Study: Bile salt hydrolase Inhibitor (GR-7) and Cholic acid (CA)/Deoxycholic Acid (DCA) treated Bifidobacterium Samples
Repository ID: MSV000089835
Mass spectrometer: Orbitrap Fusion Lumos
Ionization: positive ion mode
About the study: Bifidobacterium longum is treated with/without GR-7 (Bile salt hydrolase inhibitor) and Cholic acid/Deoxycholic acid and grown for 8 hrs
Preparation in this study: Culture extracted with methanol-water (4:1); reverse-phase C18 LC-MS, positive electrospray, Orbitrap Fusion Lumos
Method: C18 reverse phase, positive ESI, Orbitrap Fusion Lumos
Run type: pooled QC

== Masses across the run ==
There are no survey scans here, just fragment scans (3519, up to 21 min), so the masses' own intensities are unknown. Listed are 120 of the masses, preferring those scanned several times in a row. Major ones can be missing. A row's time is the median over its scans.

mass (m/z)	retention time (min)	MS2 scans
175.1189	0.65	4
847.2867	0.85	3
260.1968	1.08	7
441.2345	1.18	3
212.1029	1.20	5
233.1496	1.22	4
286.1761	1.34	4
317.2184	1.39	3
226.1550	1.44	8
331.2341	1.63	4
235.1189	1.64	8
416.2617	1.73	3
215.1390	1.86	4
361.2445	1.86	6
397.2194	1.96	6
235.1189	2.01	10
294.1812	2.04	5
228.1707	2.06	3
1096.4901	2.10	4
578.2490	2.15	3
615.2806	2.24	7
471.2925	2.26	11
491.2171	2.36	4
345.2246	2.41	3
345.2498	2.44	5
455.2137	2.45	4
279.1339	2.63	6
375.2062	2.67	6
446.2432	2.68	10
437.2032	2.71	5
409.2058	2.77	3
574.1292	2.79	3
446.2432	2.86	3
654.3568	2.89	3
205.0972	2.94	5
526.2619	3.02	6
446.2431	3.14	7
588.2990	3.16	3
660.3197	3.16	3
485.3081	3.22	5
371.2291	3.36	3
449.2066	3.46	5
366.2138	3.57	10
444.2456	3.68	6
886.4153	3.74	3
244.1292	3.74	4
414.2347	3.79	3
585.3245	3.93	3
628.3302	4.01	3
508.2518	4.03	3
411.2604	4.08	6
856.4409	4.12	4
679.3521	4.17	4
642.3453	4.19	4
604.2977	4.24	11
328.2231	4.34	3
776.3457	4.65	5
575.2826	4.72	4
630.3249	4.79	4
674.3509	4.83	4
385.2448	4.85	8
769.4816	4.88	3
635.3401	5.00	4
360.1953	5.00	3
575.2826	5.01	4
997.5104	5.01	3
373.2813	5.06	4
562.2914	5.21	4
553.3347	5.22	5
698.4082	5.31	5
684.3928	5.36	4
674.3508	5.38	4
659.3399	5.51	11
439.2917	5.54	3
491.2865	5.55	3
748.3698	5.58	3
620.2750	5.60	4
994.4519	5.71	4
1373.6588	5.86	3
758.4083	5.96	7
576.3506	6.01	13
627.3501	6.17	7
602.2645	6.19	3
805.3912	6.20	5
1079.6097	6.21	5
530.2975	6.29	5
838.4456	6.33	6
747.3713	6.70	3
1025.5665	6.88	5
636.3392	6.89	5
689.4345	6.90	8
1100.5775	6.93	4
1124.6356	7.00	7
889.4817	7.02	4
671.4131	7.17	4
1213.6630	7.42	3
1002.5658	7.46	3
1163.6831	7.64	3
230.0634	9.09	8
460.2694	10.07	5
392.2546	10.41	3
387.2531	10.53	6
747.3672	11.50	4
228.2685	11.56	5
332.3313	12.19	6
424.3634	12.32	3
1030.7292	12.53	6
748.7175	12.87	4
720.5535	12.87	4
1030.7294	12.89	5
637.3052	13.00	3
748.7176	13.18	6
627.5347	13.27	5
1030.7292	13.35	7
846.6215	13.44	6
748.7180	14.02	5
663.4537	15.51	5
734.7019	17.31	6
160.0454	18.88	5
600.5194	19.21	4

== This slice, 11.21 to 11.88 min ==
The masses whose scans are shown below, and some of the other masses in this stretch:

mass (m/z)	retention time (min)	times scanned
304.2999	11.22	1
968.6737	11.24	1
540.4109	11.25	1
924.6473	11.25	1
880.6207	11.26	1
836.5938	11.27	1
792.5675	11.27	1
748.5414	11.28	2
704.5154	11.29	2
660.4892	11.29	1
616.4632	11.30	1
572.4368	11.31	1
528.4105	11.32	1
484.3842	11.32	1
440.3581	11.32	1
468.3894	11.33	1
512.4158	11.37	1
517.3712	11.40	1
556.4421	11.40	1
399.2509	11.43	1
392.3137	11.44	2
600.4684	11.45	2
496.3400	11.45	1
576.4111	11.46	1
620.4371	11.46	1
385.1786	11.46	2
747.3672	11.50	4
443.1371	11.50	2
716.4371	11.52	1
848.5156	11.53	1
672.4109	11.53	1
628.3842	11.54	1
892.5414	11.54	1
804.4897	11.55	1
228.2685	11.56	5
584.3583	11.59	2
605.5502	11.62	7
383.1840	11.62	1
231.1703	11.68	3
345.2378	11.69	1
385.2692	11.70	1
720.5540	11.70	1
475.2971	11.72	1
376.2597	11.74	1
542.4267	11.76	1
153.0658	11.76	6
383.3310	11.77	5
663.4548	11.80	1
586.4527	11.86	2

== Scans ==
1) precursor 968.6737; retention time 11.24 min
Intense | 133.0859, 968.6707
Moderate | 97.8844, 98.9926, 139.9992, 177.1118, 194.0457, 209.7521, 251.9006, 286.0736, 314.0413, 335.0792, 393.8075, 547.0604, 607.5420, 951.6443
The ion is C46H98NO19+. This scan alone may not settle the call.

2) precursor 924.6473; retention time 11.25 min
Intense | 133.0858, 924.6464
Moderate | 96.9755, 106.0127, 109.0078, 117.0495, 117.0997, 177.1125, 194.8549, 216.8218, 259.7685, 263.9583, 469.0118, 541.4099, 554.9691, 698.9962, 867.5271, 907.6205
Neutral losses: NH3 to 907.6205. By mass alone: 133.0858 C6H13O3+. Commonly read as 133.0858 (polyethylene glycol unit), though other structures fit.

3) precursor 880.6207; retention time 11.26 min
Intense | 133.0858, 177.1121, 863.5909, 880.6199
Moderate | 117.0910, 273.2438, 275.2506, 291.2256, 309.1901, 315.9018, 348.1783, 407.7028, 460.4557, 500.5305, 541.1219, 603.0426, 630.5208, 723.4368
C42H90NO17+; most likely C42H86O17 as [M+NH4]+. No structure assigned. Class: Organooxygen compounds. This scan alone may not settle the call.
Annotated peaks: 117.0910 = C6H13O2+ | 133.0858 = C6H13O3+ | 177.1121 = C8H17O4+ | 309.1901 = C14H29O7+ | 723.4368 = C32H67O17+ | 863.5909 = C42H87O17+ loss of NH3 | 880.6199 = C42H90NO17+ precursor
Possible structures for C42H86O17 [M+NH4]+ (probability): CCCCCCCCCCOCCOCCOCCOCCOCCOCCOCCOCCOCCOCCOCCOCCOCCOCCOCCOCCO: 28% | other: 72%

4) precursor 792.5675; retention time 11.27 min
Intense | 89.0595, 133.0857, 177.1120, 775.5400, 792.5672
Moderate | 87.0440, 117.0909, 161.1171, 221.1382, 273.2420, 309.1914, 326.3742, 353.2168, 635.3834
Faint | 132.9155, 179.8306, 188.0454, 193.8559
C38H82NO15+; most likely C38H78O15 as [M+NH4]+. No structure assigned.
Annotated peaks: 87.0440 = C4H7O2+ | 89.0595 = C4H9O2+ | 117.0909 = C6H13O2+ | 133.0857 = C6H13O3+ | 161.1171 = C8H17O3+ | 177.1120 = C8H17O4+ | 221.1382 = C10H21O5+ | 273.2420 = C16H33O3+ | 309.1914 = C14H29O7+ | 353.2168 = C16H33O8+ | 635.3834 = C28H59O15+ | 775.5400 = C38H79O15+ loss of NH3 | 792.5672 = C38H82NO15+ precursor
Possible structures for C38H78O15 [M+NH4]+ (probability): CCCCCCCCCCOCCOCCOCCOCCOCCOCCOCCOCCOCCOCCOCCOCCOCCOCCO: 49% | other: 51%

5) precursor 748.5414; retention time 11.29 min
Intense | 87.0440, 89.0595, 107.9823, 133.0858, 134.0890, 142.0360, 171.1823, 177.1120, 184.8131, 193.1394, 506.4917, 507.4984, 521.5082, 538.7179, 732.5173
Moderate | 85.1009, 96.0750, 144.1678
Ion formula probably C36H78NO14+.

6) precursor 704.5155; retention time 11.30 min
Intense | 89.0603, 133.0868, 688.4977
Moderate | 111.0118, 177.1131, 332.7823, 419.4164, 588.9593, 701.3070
The ion is C34H74NO13+. This scan alone may not settle the call.

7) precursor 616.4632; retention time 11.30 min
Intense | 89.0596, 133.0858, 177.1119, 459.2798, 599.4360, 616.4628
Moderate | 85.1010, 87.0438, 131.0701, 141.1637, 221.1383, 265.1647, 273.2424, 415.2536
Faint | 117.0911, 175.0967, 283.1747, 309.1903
[M+NH4]+ of C30H62O11; a weak lead is CCCCCCCCCCOCCOCCOCCOCCOCCOCCOCCOCCOCCOCCO or something close to it.
Annotated peaks: 85.1010 = C6H13+ | 87.0438 = C4H7O2+ | 89.0596 = C4H9O2+ | 117.0911 = C6H13O2+ | 131.0701 = C6H11O3+ | 133.0858 = C6H13O3+ | 141.1637 = C10H21+ | 175.0967 = C8H15O4+ | 177.1119 = C8H17O4+ | 221.1383 = C10H21O5+ | 265.1647 = C12H25O6+ | 273.2424 = C16H33O3+ | 283.1747 = C12H27O7+ | 309.1903 = C14H29O7+ | 415.2536 = C18H39O10+ | 459.2798 = C20H43O11+ | 599.4360 = C30H63O11+ loss of NH3 | 616.4628 = C30H66NO11+ precursor

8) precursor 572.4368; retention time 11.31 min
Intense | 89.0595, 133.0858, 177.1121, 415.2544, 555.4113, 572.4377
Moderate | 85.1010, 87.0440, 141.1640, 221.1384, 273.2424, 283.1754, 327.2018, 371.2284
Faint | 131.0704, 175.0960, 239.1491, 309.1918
[M+NH4]+ of C28H58O10; a weak lead is CCCCCCCCCCOCCOCCOCCOCCOCCOCCOCCOCCOCCO or something close to it.
Annotated peaks: 85.1010 = C6H13+ | 87.0440 = C4H7O2+ | 89.0595 = C4H9O2+ | 133.0858 = C6H13O3+ | 141.1640 = C10H21+ | 177.1121 = C8H17O4+ | 221.1384 = C10H21O5+ | 273.2424 = C16H33O3+ | 283.1754 = C12H27O7+ | 327.2018 = C14H31O8+ | 415.2544 = C18H39O10+ | 555.4113 = C28H59O10+ loss of NH3 | 572.4377 = C28H62NO10+ precursor
Possible structures for C28H58O10 [M+NH4]+ (probability): CCCCCCCCCCOCCOCCOCCOCCOCCOCCOCCOCCOCCO: 38% | other: 62%

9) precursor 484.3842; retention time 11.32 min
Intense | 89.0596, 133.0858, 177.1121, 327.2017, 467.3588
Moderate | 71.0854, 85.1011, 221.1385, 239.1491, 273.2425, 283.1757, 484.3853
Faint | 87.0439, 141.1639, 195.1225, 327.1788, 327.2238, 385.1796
[M+NH4]+ of C24H50O8; a weak lead is CCCCCCCCCCOCCOCCOCCOCCOCCOCCOCCO or something close to it. Class: Organooxygen compounds.
Annotated peaks: 71.0854 = C5H11+ | 85.1011 = C6H13+ | 89.0596 = C4H9O2+ | 133.0858 = C6H13O3+ | 141.1639 = C10H21+ | 177.1121 = C8H17O4+ | 221.1385 = C10H21O5+ | 239.1491 = C10H23O6+ | 283.1757 = C12H27O7+ | 327.2017 = C14H31O8+ | 467.3588 = C24H51O8+ loss of NH3 | 484.3853 = C24H54NO8+ precursor

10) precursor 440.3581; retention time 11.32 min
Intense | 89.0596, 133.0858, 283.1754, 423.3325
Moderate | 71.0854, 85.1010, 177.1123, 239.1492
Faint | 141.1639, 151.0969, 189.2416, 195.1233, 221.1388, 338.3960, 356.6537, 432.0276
[M+NH4]+ of C22H46O7; a weak lead is CCCCCCCCCCOCCOCCOCCOCCOCCOCCO or something close to it.
Annotated peaks: 71.0854 = C5H11+ | 85.1010 = C6H13+ | 89.0596 = C4H9O2+ | 133.0858 = C6H13O3+ | 177.1123 = C8H17O4+ | 239.1492 = C10H23O6+ | 283.1754 = C12H27O7+ | 423.3325 = C22H47O7+ loss of NH3
Possible structures for C22H46O7 [M+NH4]+ (probability): CCCCCCCCCCOCCOCCOCCOCCOCCOCCO: 42% | CCCCCCCCC(C)OCCOCCOCCOCCOCCOCCO (in silico): 5% | CCCCCC(CCC)COCCOCCOCCOCCOCCOCCO: 5% | other: 48%

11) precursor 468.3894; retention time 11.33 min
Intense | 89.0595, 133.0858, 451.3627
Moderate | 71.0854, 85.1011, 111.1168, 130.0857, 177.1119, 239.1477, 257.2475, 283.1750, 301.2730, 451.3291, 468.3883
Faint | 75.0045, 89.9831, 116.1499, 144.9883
[M+NH4]+ of C24H50O7; a weak lead is Hexaethylene glycol monododecyl ether, CCCCCCCCCCCCOCCOCCOCCOCCOCCOCCO or something close to it. Class: Organooxygen compounds.
Annotated peaks: 71.0854 = C5H11+ | 85.1011 = C6H13+ | 111.1168 = C8H15+ | 257.2475 = C16H33O2+ | 283.1750 = C12H27O7+ | 451.3627 = C24H51O7+ loss of NH3 | 468.3883 = C24H54NO7+ precursor
Possible structures for C24H50O7 [M+NH4]+ (probability): Hexaethylene glycol monododecyl ether, CCCCCCCCCCCCOCCOCCOCCOCCOCCOCCO: 37% | other: 63%

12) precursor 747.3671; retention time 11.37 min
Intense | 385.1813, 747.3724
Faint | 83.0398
Tentative formulas, best first: C36H56N2NaO13+ 0.15.

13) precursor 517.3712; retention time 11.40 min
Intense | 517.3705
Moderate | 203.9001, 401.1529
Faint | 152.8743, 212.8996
The ion is C26H54NaO8+. Another ion of the same compound would help confirm this.

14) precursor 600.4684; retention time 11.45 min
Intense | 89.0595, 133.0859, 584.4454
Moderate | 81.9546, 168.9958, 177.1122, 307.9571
The ion is C30H66NO10+.

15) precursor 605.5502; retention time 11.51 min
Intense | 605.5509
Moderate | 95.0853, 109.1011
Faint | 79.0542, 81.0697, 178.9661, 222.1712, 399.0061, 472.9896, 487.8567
Ion formula probably C39H73O4+.
Annotated peaks: 79.0542 = C6H7+ | 81.0697 = C6H9+ | 95.0853 = C7H11+ | 109.1011 = C8H13+ | 605.5509 = C39H73O4+ precursor

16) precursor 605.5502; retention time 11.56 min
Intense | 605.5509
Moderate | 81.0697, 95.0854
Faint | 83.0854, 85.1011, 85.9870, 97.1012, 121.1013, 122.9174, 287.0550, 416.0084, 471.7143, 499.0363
Ion formula probably C39H73O4+. Class: Glycerolipids.
Annotated peaks: 81.0697 = C6H9+ | 83.0854 = C6H11+ | 85.1011 = C6H13+ | 95.0854 = C7H11+ | 97.1012 = C7H13+ | 121.1013 = C9H13+ | 605.5509 = C39H73O4+ precursor

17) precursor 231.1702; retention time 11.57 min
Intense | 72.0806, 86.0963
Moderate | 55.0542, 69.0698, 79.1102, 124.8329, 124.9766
[M+H]+ of C11H22N2O3; a weak lead is H-Ile-Val-OH, CCC(C)C(N)C(=O)NC(C(=O)O)C(C)C or something close to it.
Annotated peaks: 55.0542 = C4H7+ | 69.0698 = C5H9+ | 72.0806 = C4H10N+ | 86.0963 = C5H12N+
Possible structures for C11H22N2O3 [M+H]+ (probability): H-Ile-Val-OH, CCC(C)C(N)C(=O)NC(C(=O)O)C(C)C: 29% | Leucylvaline, CC(C)CC(N)C(=O)NC(C(=O)O)C(C)C: 6% | other: 65%

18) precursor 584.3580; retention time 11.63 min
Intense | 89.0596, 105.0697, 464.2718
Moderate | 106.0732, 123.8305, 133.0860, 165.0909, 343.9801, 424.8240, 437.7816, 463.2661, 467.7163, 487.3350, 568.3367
C34H50NO7+; most likely C34H46O7 as [M+NH4]+. No structure assigned. Class: Benzene and substituted derivatives. This scan alone may not settle the call.
Annotated peaks: 105.0697 = C8H9+ | 165.0909 = C10H13O2+ | 464.2718 = C33H36O2+•

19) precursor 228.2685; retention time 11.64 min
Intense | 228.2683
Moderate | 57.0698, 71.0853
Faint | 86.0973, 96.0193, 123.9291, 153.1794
The ion is C15H34N+. Class: Organonitrogen compounds. This scan alone may not settle the call.
Annotated peaks: 57.0698 = C4H9+ | 71.0853 = C5H11+ | 86.0973 = C5H12N+ | 228.2683 = C15H34N+ precursor

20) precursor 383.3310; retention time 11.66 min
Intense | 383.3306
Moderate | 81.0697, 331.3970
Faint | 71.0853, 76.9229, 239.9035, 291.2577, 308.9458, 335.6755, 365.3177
The ion is C27H43O+. This scan alone may not settle the call.

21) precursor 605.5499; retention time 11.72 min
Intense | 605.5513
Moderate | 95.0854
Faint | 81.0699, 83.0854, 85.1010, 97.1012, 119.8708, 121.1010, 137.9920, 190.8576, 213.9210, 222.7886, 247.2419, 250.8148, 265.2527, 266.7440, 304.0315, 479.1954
The ion is C39H73O4+.
Annotated peaks: 81.0699 = C6H9+ | 83.0854 = C6H11+ | 85.1010 = C6H13+ | 95.0854 = C7H11+ | 97.1012 = C7H13+ | 121.1010 = C9H13+ | 247.2419 = C18H31+ | 265.2527 = C18H33O+ | 605.5513 = C39H73O4+ precursor

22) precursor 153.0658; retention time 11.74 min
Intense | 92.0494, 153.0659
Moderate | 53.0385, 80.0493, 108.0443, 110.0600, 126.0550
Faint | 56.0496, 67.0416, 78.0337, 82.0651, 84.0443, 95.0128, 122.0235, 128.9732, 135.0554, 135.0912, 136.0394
[M+H]+ of C7H8N2O2; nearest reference Cn1ccc(=O)c(C(=N)O)c1, or a close isomer. Alternative with the same formula: N1-Methyl-2-pyridone-5-carboxamide (Cn1cc(C(=N)O)ccc1=O).
Annotated peaks: 53.0385 = C4H5+ | 78.0337 = C5H4N+ loss of C2H5NO2 | 80.0493 = C5H6N+ loss of C2H3NO2 | 84.0443 = C4H6NO+ loss of C3H3NO | 92.0494 = C6H6N+ loss of CH3NO2 | 95.0128 = C5H3O2+ loss of C2H6N2 | 108.0443 = C6H6NO+ loss of CH3NO | 136.0394 = C7H6NO2+ loss of NH3 | 153.0659 = C7H9N2O2+ precursor

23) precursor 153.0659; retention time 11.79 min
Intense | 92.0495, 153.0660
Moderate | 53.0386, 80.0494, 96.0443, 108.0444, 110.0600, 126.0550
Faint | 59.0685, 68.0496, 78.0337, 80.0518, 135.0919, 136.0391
C7H8N2O2, [M+H]+: Cn1ccc(=O)c(C(=N)O)c1 or an isomer (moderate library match).
Annotated peaks: 53.0386 = C4H5+ | 68.0496 = C4H6N+ loss of C3H3NO2 | 78.0337 = C5H4N+ loss of C2H5NO2 | 80.0494 = C5H6N+ loss of C2H3NO2 | 92.0495 = C6H6N+ loss of CH3NO2 | 108.0444 = C6H6NO+ loss of CH3NO | 136.0391 = C7H6NO2+ loss of NH3 | 153.0660 = C7H9N2O2+ precursor

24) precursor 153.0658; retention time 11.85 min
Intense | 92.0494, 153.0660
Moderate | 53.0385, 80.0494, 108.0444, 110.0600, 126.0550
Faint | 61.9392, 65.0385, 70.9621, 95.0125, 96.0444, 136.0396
Level 3: C7H8N2O2 | [M+H]+ | Cn1ccc(=O)c(C(=N)O)c1 or isomer.
Annotated peaks: 53.0385 = C4H5+ | 80.0494 = C5H6N+ loss of C2H3NO2 | 92.0494 = C6H6N+ loss of CH3NO2 | 95.0125 = C5H3O2+ loss of C2H6N2 | 108.0444 = C6H6NO+ loss of CH3NO | 136.0396 = C7H6NO2+ loss of NH3 | 153.0660 = C7H9N2O2+ precursor

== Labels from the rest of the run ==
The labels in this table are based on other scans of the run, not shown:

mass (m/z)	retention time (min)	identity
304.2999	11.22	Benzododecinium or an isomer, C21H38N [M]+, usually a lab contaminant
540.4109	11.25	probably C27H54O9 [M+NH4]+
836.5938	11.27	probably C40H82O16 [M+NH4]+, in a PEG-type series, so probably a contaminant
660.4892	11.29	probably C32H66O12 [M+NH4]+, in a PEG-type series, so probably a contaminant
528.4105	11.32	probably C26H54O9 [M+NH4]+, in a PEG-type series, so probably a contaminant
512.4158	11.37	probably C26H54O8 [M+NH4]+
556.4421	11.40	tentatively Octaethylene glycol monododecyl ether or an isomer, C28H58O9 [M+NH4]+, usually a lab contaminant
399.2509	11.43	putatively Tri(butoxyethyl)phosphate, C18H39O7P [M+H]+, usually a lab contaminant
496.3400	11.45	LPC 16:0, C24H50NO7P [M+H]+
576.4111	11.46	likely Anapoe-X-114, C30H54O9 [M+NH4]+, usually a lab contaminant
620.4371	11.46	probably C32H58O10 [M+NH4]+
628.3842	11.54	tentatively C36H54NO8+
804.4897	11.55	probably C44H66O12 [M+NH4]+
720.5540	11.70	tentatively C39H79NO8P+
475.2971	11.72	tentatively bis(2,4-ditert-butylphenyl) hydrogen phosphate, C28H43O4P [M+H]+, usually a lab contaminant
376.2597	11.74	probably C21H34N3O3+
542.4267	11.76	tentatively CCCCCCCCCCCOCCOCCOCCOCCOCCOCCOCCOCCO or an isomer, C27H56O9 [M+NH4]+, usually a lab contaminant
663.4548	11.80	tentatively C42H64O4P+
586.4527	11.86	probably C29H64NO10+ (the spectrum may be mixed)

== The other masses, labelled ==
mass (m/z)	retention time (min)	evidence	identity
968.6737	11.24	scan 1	probably C46H98NO19+, in a PEG-type series, so probably a contaminant
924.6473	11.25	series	likely a PEG-type polymer or detergent, in a series 44.026 Da apart in neutral mass
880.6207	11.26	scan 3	probably C42H86O17 [M+NH4]+, in a PEG-type series, so probably a contaminant
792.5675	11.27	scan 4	probably C38H78O15 [M+NH4]+, in a PEG-type series, so probably a contaminant
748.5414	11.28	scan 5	tentatively C36H78NO14+, in a PEG-type series, so probably a contaminant
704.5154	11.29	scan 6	probably C34H74NO13+, in a PEG-type series, so probably a contaminant
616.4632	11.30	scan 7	tentatively CCCCCCCCCCOCCOCCOCCOCCOCCOCCOCCOCCOCCOCCO or an isomer, C30H62O11 [M+NH4]+, usually a lab contaminant
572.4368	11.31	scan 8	tentatively CCCCCCCCCCOCCOCCOCCOCCOCCOCCOCCOCCOCCO or an isomer, C28H58O10 [M+NH4]+, usually a lab contaminant
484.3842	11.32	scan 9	tentatively CCCCCCCCCCOCCOCCOCCOCCOCCOCCOCCO or an isomer, C24H50O8 [M+NH4]+, usually a lab contaminant
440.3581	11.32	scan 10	tentatively CCCCCCCCCCOCCOCCOCCOCCOCCOCCO or an isomer, C22H46O7 [M+NH4]+, usually a lab contaminant
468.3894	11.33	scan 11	tentatively Hexaethylene glycol monododecyl ether or an isomer, C24H50O7 [M+NH4]+, usually a lab contaminant
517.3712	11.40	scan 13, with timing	probably [M+Na]+ of the molecule that gives 512.4158 (C26H54O8)
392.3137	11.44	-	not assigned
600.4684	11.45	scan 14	probably C30H66NO10+
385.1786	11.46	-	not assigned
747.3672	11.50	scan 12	not assigned
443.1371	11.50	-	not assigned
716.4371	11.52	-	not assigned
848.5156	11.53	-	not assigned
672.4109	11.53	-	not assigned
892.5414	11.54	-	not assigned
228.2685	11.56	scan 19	probably C15H34N+
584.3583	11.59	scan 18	probably C34H46O7 [M+NH4]+
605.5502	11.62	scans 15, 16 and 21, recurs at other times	tentatively C39H73O4+ (perhaps background, or a peak's tail)
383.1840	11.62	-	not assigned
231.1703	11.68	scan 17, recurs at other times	tentatively H-Ile-Val-OH or an isomer, C11H22N2O3 [M+H]+ (perhaps background, or a peak's tail)
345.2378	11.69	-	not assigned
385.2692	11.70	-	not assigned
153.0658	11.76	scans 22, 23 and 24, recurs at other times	tentatively Cn1ccc(=O)c(C(=N)O)c1 or an isomer, C7H8N2O2 [M+H]+ (perhaps background, or a peak's tail)
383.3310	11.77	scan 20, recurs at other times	probably C27H43O+ (perhaps background, or a peak's tail)

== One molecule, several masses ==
- At 11.37 min, 2 masses probably come from one molecule, C26H54O8: 512.4158 [M+NH4]+ and 517.3712 [M+Na]+.